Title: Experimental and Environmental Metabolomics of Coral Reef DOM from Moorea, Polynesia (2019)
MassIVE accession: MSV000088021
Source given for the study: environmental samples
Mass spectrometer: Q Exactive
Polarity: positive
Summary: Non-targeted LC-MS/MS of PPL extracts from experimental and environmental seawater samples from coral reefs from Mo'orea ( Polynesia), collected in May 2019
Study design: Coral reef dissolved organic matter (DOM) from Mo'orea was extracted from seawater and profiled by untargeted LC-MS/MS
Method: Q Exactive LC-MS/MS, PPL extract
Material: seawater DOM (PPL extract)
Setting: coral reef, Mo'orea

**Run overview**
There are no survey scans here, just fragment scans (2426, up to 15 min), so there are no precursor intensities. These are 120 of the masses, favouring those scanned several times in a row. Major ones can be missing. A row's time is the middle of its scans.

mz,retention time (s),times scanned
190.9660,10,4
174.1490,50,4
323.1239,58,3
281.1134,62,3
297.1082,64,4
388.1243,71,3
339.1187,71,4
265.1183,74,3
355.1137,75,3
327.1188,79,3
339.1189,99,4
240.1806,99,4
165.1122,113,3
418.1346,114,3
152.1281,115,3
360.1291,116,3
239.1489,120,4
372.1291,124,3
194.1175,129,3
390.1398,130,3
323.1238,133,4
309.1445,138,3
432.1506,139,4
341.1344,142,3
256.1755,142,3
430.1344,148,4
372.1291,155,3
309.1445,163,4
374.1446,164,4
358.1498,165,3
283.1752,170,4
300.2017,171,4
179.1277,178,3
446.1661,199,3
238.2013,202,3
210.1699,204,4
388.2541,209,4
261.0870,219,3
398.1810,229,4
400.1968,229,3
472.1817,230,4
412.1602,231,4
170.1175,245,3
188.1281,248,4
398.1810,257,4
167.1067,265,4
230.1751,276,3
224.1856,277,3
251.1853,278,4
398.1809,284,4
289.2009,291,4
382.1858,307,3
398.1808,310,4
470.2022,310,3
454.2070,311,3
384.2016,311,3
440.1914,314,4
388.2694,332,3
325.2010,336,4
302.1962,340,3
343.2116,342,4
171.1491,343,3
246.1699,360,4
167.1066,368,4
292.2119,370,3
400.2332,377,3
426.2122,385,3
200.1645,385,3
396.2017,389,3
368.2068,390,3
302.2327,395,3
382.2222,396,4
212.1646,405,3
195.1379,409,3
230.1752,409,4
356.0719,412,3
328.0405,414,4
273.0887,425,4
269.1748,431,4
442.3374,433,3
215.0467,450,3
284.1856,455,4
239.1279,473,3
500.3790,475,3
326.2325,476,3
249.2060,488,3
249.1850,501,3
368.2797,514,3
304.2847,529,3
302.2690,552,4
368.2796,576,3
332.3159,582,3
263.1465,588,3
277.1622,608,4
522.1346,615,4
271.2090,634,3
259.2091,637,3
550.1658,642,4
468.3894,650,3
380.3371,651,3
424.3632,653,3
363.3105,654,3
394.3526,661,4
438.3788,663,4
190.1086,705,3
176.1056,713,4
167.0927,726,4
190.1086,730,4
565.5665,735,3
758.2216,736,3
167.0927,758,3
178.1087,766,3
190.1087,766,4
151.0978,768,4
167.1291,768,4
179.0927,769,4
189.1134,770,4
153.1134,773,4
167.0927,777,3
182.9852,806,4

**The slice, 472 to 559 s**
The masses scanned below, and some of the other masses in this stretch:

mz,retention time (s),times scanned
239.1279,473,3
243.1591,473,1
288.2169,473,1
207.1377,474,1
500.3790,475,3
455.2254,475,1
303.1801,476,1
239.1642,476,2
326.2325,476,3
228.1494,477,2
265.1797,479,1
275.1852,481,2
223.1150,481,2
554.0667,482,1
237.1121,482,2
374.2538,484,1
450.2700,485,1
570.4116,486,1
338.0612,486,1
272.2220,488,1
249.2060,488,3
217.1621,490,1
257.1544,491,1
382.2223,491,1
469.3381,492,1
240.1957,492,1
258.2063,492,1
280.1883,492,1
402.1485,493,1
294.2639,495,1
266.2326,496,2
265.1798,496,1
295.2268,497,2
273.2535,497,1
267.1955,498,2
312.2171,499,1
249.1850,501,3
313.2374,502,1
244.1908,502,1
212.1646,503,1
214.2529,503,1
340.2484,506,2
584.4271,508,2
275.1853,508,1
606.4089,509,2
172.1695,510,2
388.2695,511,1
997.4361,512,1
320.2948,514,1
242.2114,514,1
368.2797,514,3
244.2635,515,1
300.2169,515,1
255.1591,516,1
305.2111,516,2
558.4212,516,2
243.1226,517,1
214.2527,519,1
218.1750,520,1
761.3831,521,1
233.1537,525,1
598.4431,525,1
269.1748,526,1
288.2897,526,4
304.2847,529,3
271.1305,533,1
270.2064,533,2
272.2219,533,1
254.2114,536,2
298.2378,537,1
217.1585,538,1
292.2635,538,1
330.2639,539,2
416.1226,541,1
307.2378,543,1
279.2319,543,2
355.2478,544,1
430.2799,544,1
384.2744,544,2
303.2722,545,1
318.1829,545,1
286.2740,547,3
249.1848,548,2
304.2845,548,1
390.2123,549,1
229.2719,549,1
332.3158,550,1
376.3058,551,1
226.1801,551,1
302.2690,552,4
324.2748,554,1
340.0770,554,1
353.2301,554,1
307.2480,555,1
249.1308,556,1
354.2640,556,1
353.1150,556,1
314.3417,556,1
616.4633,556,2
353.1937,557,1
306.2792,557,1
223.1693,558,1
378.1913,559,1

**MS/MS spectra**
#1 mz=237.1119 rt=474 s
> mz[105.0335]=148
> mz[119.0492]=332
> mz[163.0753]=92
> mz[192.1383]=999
Tentative composition C13H17O4+. Much of the strong signal is not assigned to this ion.

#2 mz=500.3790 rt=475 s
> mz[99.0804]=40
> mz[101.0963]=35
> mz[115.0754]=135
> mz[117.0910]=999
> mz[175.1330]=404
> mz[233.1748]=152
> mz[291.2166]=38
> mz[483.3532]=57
Likely PPG (8), CC(O)COC(C)COC(C)COC(C)COC(C)COC(C)COC(C)COC(C)CO (C24H50O9, [M+NH4]+).
Structure candidates for C24H50O9 [M+NH4]+, most likely first: PPG (8), CC(O)COC(C)COC(C)COC(C)COC(C)COC(C)COC(C)COC(C)CO (77%); OCCCOCCCOCCCOCCCOCCCOCCCOCCCOCCCO (5%); CC(O)COC(C)COC(C)COC(C)COCC(C)OCC(C)OCC(C)OCC(C)O (4%); other (14%)
Peak assignments: m/z 483.3532 C24H51O9+ loss of NH3; m/z 233.1748 C12H25O4+; m/z 175.1330 C9H19O3+; m/z 117.0910 C6H13O2+; m/z 115.0754 C6H11O2+

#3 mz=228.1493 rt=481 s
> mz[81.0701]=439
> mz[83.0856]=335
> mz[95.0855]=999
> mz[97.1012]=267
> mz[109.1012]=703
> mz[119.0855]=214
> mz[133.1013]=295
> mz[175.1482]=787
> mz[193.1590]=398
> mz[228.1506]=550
Tentative composition C14H18N3+.
Peak assignments: m/z 228.1506 C14H18N3+ precursor; m/z 133.1013 C10H13+ loss of C4H5N3; m/z 119.0855 C9H11+; m/z 109.1012 C8H13+; m/z 97.1012 C7H13+; m/z 95.0855 C7H11+; m/z 83.0856 C6H11+; m/z 81.0701 C6H9+

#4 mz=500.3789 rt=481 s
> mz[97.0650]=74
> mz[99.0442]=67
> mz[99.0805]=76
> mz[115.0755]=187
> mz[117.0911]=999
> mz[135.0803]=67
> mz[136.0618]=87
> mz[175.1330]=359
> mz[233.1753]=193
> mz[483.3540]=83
Likely PPG (8), CC(O)COC(C)COC(C)COC(C)COC(C)COC(C)COC(C)COC(C)CO (C24H50O9, [M+NH4]+).
Structure candidates for C24H50O9 [M+NH4]+, most likely first: PPG (8), CC(O)COC(C)COC(C)COC(C)COC(C)COC(C)COC(C)COC(C)CO (72%); OCCCOCCCOCCCOCCCOCCCOCCCOCCCOCCCO (5%); CC(O)COC(C)COC(C)COC(C)COCC(C)OCC(C)OCC(C)OCC(C)O (4%); other (19%)
Peak assignments: m/z 483.3540 C24H51O9+ loss of NH3; m/z 233.1753 C12H25O4+; m/z 175.1330 C9H19O3+; m/z 135.0803 C9H11O+; m/z 117.0911 C6H13O2+; m/z 115.0755 C6H11O2+; m/z 99.0805 C6H11O+; m/z 99.0442 C5H7O2+; m/z 97.0650 C6H9O+

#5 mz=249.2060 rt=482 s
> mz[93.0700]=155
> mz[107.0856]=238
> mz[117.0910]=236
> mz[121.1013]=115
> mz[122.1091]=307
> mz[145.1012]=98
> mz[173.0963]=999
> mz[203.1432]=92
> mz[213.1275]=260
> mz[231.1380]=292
Tentative composition C13H29O4+.

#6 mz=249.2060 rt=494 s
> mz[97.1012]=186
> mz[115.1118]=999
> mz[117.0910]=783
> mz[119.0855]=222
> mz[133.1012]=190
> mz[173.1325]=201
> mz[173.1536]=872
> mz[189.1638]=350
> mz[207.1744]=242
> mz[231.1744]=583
Ion C13H29O4+, likely [M+H]+ of C13H28O4; structure open. A better scan would help confirm this.
Peak assignments: m/z 173.1536 C10H21O2+ loss of C3H8O2; m/z 133.1012 C10H13+; m/z 119.0855 C9H11+; m/z 117.0910 C6H13O2+; m/z 115.1118 C7H15O+; m/z 97.1012 C7H13+

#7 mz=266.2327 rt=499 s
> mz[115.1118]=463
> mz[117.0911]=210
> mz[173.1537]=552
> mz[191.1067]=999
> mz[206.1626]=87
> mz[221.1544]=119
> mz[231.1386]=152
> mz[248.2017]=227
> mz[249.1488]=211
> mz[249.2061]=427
Ion C13H32NO4+, likely [M+NH4]+ of C13H28O4; structure open.

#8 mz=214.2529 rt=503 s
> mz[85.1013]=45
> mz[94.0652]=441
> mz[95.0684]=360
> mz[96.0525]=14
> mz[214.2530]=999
The ion is C14H32N+.

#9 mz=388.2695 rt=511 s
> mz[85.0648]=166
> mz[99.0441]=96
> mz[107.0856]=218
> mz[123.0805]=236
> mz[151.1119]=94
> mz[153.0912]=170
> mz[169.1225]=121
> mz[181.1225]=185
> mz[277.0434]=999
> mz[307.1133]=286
The ion is C20H38NO6+. A better scan would help confirm this.

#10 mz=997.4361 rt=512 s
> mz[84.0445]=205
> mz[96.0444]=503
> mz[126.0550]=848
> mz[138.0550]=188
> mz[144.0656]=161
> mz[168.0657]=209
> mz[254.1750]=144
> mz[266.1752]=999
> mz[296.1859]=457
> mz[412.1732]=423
By mass alone: 168.0657 C8H10NO3+, 144.0656 C6H10NO3+, 138.0550 C7H8NO2+, 126.0550 C6H8NO2+, 96.0444 C5H6NO+, 84.0445 C4H6NO+.

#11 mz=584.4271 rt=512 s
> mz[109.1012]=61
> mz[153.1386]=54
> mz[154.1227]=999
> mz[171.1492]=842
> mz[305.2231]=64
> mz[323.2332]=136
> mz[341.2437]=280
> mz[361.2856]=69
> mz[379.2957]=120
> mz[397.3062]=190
Tentative composition C31H58N3O7+.
Peak assignments: m/z 397.3062 C22H41N2O4+; m/z 379.2957 C22H39N2O3+; m/z 361.2856 C22H37N2O2+; m/z 341.2437 C18H33N2O4+; m/z 323.2332 C18H31N2O3+; m/z 305.2231 C18H29N2O2+; m/z 171.1492 C9H19N2O+; m/z 154.1227 C9H16NO+; m/z 153.1386 C9H17N2+; m/z 109.1012 C8H13+

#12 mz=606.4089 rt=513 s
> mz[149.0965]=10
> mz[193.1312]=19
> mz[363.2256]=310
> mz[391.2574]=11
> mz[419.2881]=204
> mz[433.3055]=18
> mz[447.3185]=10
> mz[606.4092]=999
Tentative composition C31H57N3NaO7+.
Peak assignments: m/z 606.4092 C31H57N3NaO7+ precursor; m/z 433.3055 C25H41N2O4+; m/z 419.2881 C22H40N2NaO4+; m/z 363.2256 C18H32N2NaO4+; m/z 193.1312 C9H18N2NaO+

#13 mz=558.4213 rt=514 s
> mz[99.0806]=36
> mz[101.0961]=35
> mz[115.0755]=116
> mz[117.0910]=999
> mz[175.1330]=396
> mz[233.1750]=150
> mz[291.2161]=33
Tentatively PPG (9), CC(O)COC(C)COC(C)COC(C)COC(C)COC(C)COC(C)COC(C)COC(C)CO (C27H56O10, [M+NH4]+).
Structure candidates for C27H56O10 [M+NH4]+, most likely first: PPG (9), CC(O)COC(C)COC(C)COC(C)COC(C)COC(C)COC(C)COC(C)COC(C)CO (67%); other (33%)
Peak assignments: m/z 233.1750 C12H25O4+; m/z 175.1330 C9H19O3+; m/z 117.0910 C6H13O2+; m/z 115.0755 C6H11O2+

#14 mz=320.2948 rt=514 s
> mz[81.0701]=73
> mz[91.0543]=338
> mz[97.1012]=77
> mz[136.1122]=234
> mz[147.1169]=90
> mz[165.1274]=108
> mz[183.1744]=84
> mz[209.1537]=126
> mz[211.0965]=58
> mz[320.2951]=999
Ion C21H38NO+, likely [M]+ of C21H38NO; structure open.
Structure candidates for C21H38NO [M]+, most likely first: benzyl-(2-hydroxydodecyl)-dimethylazanium, CCCCCCCCCCC(O)C[N+](C)(C)Cc1ccccc1 (9%); CCCCCCCCCCCC(O)[N+](C)(C)Cc1ccccc1 (in silico) (6%); other (85%)
Peak assignments: m/z 320.2951 C21H38NO+ precursor; m/z 183.1744 C12H23O+; m/z 165.1274 C11H17O+; m/z 147.1169 C11H15+; m/z 136.1122 C9H14N+; m/z 97.1012 C7H13+; m/z 91.0543 C7H7+; m/z 81.0701 C6H9+

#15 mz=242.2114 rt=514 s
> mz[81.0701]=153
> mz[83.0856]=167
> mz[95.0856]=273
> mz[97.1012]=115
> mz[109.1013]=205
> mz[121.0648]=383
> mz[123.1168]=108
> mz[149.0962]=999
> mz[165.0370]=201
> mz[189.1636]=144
The ion is C14H28NO2+.
Peak assignments: m/z 189.1636 C14H21+ loss of 2 H2O + NH3; m/z 123.1168 C9H15+; m/z 121.0648 C8H9O+; m/z 109.1013 C8H13+; m/z 97.1012 C7H13+; m/z 95.0856 C7H11+; m/z 83.0856 C6H11+; m/z 81.0701 C6H9+

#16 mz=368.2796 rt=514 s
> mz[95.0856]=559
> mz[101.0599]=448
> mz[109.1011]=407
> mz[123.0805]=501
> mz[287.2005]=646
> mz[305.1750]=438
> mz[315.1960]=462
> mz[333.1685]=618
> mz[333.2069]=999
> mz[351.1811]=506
Tentative composition C21H38NO4+.
Peak assignments: m/z 287.2005 C19H27O2+; m/z 123.0805 C8H11O+; m/z 109.1011 C8H13+; m/z 101.0599 C5H9O2+; m/z 95.0856 C7H11+

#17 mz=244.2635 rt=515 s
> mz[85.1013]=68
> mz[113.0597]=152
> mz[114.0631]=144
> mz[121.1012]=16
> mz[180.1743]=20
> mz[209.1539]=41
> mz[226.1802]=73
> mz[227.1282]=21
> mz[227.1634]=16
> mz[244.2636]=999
Tentative composition C15H34NO+. This ion alone may not settle the call.

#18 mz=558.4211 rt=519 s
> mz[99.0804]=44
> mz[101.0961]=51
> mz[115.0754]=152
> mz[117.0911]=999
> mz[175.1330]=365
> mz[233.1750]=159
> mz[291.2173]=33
Tentatively PPG (9), CC(O)COC(C)COC(C)COC(C)COC(C)COC(C)COC(C)COC(C)COC(C)CO (C27H56O10, [M+NH4]+).
Structure candidates for C27H56O10 [M+NH4]+, most likely first: PPG (9), CC(O)COC(C)COC(C)COC(C)COC(C)COC(C)COC(C)COC(C)COC(C)CO (67%); other (33%)
Peak assignments: m/z 233.1750 C12H25O4+; m/z 175.1330 C9H19O3+; m/z 117.0911 C6H13O2+; m/z 115.0754 C6H11O2+; m/z 101.0961 C6H13O+; m/z 99.0804 C6H11O+

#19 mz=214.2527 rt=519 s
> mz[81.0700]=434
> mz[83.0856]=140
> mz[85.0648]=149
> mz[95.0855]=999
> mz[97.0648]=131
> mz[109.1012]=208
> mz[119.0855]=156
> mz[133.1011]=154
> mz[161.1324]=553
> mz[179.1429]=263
Tentative composition C14H32N+.

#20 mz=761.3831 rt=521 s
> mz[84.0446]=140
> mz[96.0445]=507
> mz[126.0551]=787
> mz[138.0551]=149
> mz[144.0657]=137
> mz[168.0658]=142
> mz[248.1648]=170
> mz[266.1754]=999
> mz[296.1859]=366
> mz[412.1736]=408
By mass alone: 168.0658 C8H10NO3+, 144.0657 C6H10NO3+, 138.0551 C7H8NO2+, 126.0551 C6H8NO2+, 96.0445 C5H6NO+, 84.0446 C4H6NO+.

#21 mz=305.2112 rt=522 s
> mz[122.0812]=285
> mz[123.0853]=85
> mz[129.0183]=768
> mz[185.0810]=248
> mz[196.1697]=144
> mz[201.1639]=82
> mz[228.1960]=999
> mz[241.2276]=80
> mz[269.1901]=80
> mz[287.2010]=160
Ion C19H29O3+, likely [M+H]+ of C19H28O3; structure open. Much of the strong signal is not assigned to this ion.

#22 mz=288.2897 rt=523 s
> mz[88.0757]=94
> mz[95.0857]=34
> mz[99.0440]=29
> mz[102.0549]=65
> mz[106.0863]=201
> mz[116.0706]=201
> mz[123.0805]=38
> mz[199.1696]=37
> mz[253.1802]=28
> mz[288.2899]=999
The ion is C17H38NO2+.

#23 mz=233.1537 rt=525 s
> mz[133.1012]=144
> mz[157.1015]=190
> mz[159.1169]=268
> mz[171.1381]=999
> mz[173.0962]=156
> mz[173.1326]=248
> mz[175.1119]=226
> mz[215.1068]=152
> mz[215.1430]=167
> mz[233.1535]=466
The ion is C15H21O2+.
Peak assignments: m/z 233.1535 C15H21O2+ precursor; m/z 215.1430 C15H19O+ loss of H2O; m/z 175.1119 C12H15O+ loss of C3H6O; m/z 173.1326 C13H17+ loss of C2H4O2; m/z 173.0962 C12H13O+ loss of C3H8O; m/z 159.1169 C12H15+ loss of C3H6O2; m/z 157.1015 C12H13+ loss of C3H8O2; m/z 133.1012 C10H13+

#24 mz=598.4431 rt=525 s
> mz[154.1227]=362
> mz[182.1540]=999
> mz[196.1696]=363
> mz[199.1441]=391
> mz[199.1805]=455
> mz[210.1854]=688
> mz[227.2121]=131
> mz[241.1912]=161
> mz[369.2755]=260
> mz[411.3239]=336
By mass alone: 154.1227 C9H16NO+. Candidate ion formulas, none certain: C32H60N3O7+, score 0.19.

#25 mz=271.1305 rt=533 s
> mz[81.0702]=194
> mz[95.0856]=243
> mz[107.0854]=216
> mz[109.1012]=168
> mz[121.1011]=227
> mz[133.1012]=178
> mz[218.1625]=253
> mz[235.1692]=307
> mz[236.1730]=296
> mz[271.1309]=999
The ion is C15H20NaO3+. This ion alone may not settle the call.
Peak assignments: m/z 271.1309 C15H20NaO3+ precursor; m/z 133.1012 C10H13+; m/z 121.1011 C9H13+; m/z 109.1012 C8H13+; m/z 107.0854 C8H11+; m/z 95.0856 C7H11+; m/z 81.0702 C6H9+

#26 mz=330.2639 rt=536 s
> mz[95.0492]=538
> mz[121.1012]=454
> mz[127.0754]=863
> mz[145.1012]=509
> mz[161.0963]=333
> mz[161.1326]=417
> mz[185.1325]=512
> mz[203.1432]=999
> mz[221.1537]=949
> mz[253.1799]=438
Ion C18H36NO4+, likely [M+NH4]+ of C18H32O4; structure open. A better scan would help confirm this.
Peak assignments: m/z 253.1799 C15H25O3+; m/z 161.1326 C12H17+; m/z 161.0963 C11H13O+; m/z 145.1012 C11H13+; m/z 127.0754 C7H11O2+; m/z 121.1012 C9H13+; m/z 95.0492 C6H7O+

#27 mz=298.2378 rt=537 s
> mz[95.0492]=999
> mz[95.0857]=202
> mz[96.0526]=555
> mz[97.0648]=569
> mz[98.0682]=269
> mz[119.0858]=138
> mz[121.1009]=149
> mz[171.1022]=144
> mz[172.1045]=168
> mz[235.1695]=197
Tentative composition C17H32NO3+.
Peak assignments: m/z 235.1695 C15H23O2+; m/z 171.1022 C9H15O3+; m/z 121.1009 C9H13+; m/z 119.0858 C9H11+; m/z 97.0648 C6H9O+; m/z 95.0857 C7H11+; m/z 95.0492 C6H7O+

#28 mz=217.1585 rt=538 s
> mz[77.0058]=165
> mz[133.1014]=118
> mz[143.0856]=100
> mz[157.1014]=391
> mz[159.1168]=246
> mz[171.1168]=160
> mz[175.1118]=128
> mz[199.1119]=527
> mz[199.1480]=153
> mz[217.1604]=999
Losses from the precursor: H2O to 199.1480, C3H6 to 175.1118, C2H6O to 171.1168. By mass alone: 171.1168 C13H15+, 159.1168 C12H15+, 157.1014 C12H13+, 143.0856 C11H11+, 133.1014 C10H13+.

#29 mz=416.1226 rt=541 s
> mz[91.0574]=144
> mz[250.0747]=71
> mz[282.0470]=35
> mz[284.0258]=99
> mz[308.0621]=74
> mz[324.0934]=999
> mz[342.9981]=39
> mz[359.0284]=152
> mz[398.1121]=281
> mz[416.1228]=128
Losses from the precursor: H2O to 398.1121. Candidate ion formulas, none certain: C18H27ClN3O2S2+, score 0.08.

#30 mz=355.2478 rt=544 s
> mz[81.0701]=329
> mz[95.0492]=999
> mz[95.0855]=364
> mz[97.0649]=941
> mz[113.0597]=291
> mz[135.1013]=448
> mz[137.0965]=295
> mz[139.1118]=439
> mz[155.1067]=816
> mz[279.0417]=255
Ion C20H35O5+, likely [M+H]+ of C20H34O5; structure open.
Peak assignments: m/z 155.1067 C9H15O2+; m/z 139.1118 C9H15O+; m/z 137.0965 C9H13O+; m/z 135.1013 C6H15O3+; m/z 113.0597 C6H9O2+; m/z 97.0649 C6H9O+; m/z 95.0855 C7H11+; m/z 95.0492 C6H7O+; m/z 81.0701 C6H9+

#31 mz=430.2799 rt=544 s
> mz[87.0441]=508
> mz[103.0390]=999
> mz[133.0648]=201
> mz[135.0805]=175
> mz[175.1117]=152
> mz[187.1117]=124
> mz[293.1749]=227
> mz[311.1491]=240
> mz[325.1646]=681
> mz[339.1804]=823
Tentative composition C22H40NO7+.
Peak assignments: m/z 187.1117 C13H15O+; m/z 175.1117 C12H15O+; m/z 135.0805 C9H11O+; m/z 133.0648 C9H9O+; m/z 103.0390 C4H7O3+; m/z 87.0441 C4H7O2+

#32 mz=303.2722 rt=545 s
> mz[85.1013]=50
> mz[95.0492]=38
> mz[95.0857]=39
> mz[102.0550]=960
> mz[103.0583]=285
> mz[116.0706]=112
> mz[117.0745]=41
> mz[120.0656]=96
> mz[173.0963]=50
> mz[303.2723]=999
[M+H]+ of C17H35NO3; a weak lead is CCCCCCCCCCCCCNC(C(=O)O)C(C)O or something close to it. What was isolated is the M+1 isotope of that ion.

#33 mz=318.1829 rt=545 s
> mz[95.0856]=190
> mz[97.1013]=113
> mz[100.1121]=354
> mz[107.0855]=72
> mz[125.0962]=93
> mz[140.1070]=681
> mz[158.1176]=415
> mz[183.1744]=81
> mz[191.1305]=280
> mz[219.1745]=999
By mass alone: 158.1176 C8H16NO2+, 140.1070 C8H14NO+, 125.0962 C8H13O+, 107.0855 C8H11+, 100.1121 C6H14N+, 97.1013 C7H13+, 95.0856 C7H11+.

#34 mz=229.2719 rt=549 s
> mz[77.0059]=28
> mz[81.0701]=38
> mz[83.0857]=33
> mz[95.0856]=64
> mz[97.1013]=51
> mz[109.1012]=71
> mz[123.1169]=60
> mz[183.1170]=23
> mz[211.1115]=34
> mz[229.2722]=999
No annotation.

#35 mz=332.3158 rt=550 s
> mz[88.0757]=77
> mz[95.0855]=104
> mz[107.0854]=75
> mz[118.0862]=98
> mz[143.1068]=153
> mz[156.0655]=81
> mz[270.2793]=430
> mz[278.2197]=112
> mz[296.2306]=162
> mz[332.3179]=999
Tentative composition C19H42NO3+.
Peak assignments: m/z 332.3179 C19H42NO3+ precursor; m/z 270.2793 C17H36NO+ loss of C2H6O2; m/z 143.1068 C8H15O2+; m/z 118.0862 C5H12NO2+; m/z 107.0854 C8H11+; m/z 95.0855 C7H11+; m/z 88.0757 C4H10NO+

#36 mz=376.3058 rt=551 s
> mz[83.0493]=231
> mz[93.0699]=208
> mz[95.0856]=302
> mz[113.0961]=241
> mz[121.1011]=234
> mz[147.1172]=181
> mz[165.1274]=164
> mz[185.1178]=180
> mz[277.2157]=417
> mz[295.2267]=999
Ion C20H42NO5+, likely [M+NH4]+ of C20H38O5; structure open.
Peak assignments: m/z 295.2267 C18H31O3+; m/z 277.2157 C18H29O2+; m/z 185.1178 C10H17O3+; m/z 165.1274 C11H17O+; m/z 147.1172 C11H15+; m/z 121.1011 C9H13+; m/z 113.0961 C7H13O+; m/z 95.0856 C7H11+; m/z 93.0699 C7H9+; m/z 83.0493 C5H7O+

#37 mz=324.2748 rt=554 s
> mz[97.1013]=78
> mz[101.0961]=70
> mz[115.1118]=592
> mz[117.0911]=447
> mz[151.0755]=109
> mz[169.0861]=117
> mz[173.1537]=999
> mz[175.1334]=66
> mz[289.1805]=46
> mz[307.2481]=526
Losses from the precursor: NH3 to 307.2481. By mass alone: 117.0911 C6H13O2+, 115.1118 C7H15O+, 101.0961 C6H13O+, 97.1013 C7H13+.

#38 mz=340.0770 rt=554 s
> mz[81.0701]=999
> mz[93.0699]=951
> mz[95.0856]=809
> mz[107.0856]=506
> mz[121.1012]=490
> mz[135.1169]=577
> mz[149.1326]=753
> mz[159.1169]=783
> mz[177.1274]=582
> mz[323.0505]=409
Losses from the precursor: NH3 to 323.0505. By mass alone: 135.1169 C10H15+, 121.1012 C9H13+, 107.0856 C8H11+, 95.0856 C7H11+, 93.0699 C7H9+, 81.0701 C6H9+. Candidate ion formulas, none certain: C16H19ClNO3S+, score 0.36.

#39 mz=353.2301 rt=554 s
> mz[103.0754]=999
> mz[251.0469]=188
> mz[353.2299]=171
Ion C18H34NaO5+, likely [M+Na]+ of C18H34O5; structure open. A better scan would help confirm this.
Peak assignments: m/z 353.2299 C18H34NaO5+ precursor; m/z 103.0754 C5H11O2+

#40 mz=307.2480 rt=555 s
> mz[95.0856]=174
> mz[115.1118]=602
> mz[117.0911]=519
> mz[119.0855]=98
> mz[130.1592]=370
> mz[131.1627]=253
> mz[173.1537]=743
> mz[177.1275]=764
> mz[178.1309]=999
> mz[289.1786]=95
Tentative composition C16H35O5+. A better scan would help confirm this.

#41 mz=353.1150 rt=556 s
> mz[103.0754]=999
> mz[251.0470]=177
Ion C17H22O6P+, likely [M+H]+ of C17H21O6P; structure open.
Structure candidates for C17H21O6P [M+H]+, most likely first: COCCOCCOP(=O)(Oc1ccccc1)Oc1ccccc1 (in silico) (18%); other (82%)
Peak assignments: m/z 251.0470 C12H12O4P+; m/z 103.0754 C5H11O2+

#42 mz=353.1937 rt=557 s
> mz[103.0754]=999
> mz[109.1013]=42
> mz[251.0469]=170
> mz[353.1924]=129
Tentative composition C17H30NaO6+. This ion alone may not settle the call.
Peak assignments: m/z 353.1924 C17H30NaO6+ precursor; m/z 109.1013 C8H13+; m/z 103.0754 C5H11O2+

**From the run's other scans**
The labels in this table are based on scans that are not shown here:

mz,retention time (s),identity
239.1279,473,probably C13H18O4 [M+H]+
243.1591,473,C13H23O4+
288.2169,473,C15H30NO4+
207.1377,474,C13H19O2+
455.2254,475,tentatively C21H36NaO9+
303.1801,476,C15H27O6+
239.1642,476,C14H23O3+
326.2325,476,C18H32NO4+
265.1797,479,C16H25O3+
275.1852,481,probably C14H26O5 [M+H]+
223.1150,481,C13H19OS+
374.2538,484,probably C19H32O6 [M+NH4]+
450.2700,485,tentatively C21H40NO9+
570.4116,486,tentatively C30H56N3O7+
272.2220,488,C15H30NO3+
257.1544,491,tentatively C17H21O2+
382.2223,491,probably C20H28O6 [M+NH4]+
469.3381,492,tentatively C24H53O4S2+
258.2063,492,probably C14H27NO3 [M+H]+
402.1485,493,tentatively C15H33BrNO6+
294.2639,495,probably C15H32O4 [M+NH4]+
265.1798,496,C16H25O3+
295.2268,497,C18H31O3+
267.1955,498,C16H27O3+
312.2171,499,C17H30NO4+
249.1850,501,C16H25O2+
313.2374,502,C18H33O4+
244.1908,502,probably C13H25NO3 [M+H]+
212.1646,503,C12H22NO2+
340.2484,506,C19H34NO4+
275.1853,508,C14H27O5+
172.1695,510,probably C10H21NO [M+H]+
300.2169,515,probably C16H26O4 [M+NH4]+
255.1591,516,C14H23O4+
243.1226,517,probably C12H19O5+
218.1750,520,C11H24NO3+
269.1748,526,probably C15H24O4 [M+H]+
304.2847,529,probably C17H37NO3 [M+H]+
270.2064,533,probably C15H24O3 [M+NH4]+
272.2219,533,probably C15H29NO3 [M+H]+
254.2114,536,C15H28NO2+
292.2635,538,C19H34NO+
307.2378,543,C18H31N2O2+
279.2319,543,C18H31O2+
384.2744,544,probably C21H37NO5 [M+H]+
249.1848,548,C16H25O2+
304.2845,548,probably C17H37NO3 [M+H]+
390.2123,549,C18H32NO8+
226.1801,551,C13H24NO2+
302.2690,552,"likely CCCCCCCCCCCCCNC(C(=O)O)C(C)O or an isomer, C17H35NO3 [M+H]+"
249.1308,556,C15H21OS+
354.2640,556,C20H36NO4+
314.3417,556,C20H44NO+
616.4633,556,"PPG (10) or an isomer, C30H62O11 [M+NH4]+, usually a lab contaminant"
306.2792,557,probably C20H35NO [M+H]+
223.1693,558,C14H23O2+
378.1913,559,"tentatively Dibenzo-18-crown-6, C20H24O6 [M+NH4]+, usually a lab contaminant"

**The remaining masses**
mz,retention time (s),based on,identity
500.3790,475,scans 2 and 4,"likely PPG (8), C24H50O9 [M+NH4]+, usually a lab contaminant"
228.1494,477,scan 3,tentatively C14H18N3+
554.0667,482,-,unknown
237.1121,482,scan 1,tentatively C13H17O4+ (the spectrum may be mixed)
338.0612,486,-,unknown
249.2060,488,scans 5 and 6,probably C13H28O4 [M+H]+
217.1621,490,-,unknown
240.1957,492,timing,probably [M+H-H2O]+ of the molecule that gives 258.2063 (C14H27NO3)
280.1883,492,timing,probably [M+Na]+ of the molecule that gives 258.2063 (C14H27NO3)
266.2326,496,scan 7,probably C13H28O4 [M+NH4]+
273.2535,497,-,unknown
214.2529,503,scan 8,probably C14H32N+
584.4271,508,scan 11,tentatively C31H58N3O7+
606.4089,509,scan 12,tentatively C31H57N3NaO7+
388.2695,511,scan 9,probably C20H38NO6+
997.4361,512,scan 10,unknown
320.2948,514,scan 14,probably C21H38NO [M]+
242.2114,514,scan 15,C14H28NO2+
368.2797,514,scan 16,tentatively C21H38NO4+
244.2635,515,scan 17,tentatively C15H34NO+
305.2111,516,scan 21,probably C19H28O3 [M+H]+ (the spectrum may be mixed)
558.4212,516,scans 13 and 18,"tentatively PPG (9), C27H56O10 [M+NH4]+, usually a lab contaminant"
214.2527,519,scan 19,tentatively C14H32N+
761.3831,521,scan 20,unknown
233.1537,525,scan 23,C15H21O2+
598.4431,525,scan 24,unknown
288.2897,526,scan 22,probably C17H38NO2+
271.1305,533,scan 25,probably C15H20NaO3+
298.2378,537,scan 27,tentatively C17H32NO3+
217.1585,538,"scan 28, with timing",probably [M+H-2H2O]+ of the molecule that gives 270.2064 (C15H24O3)
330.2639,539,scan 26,probably C18H32O4 [M+NH4]+
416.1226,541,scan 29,unknown
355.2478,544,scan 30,probably C20H34O5 [M+H]+
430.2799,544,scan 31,tentatively C22H40NO7+
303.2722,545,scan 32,perhaps an isotope peak of C17H36NO3+
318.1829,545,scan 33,unknown
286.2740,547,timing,probably [M+H-H2O]+ of the molecule that gives 304.2845 (C17H37NO3)
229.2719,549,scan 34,unknown
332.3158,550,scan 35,tentatively C19H42NO3+
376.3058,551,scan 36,probably C20H38O5 [M+NH4]+
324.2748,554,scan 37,unknown
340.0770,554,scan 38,unknown
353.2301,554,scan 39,probably C18H34O5 [M+Na]+
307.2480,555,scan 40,tentatively C16H35O5+
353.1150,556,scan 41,probably C17H21O6P [M+H]+
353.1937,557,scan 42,tentatively C17H30NaO6+

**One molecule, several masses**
- At 492 s, 3 masses probably come from one molecule, C14H27NO3: 258.2063 [M+H]+, 280.1883 [M+Na]+ and 240.1957 [M+H-H2O]+.
- At 533 s, 2 masses probably come from one molecule, C15H24O3: 270.2064 [M+NH4]+ and 217.1585 [M+H-2H2O]+.
- At 548 s, 2 masses probably come from one molecule, C17H37NO3: 304.2845 [M+H]+ and 286.2740 [M+H-H2O]+.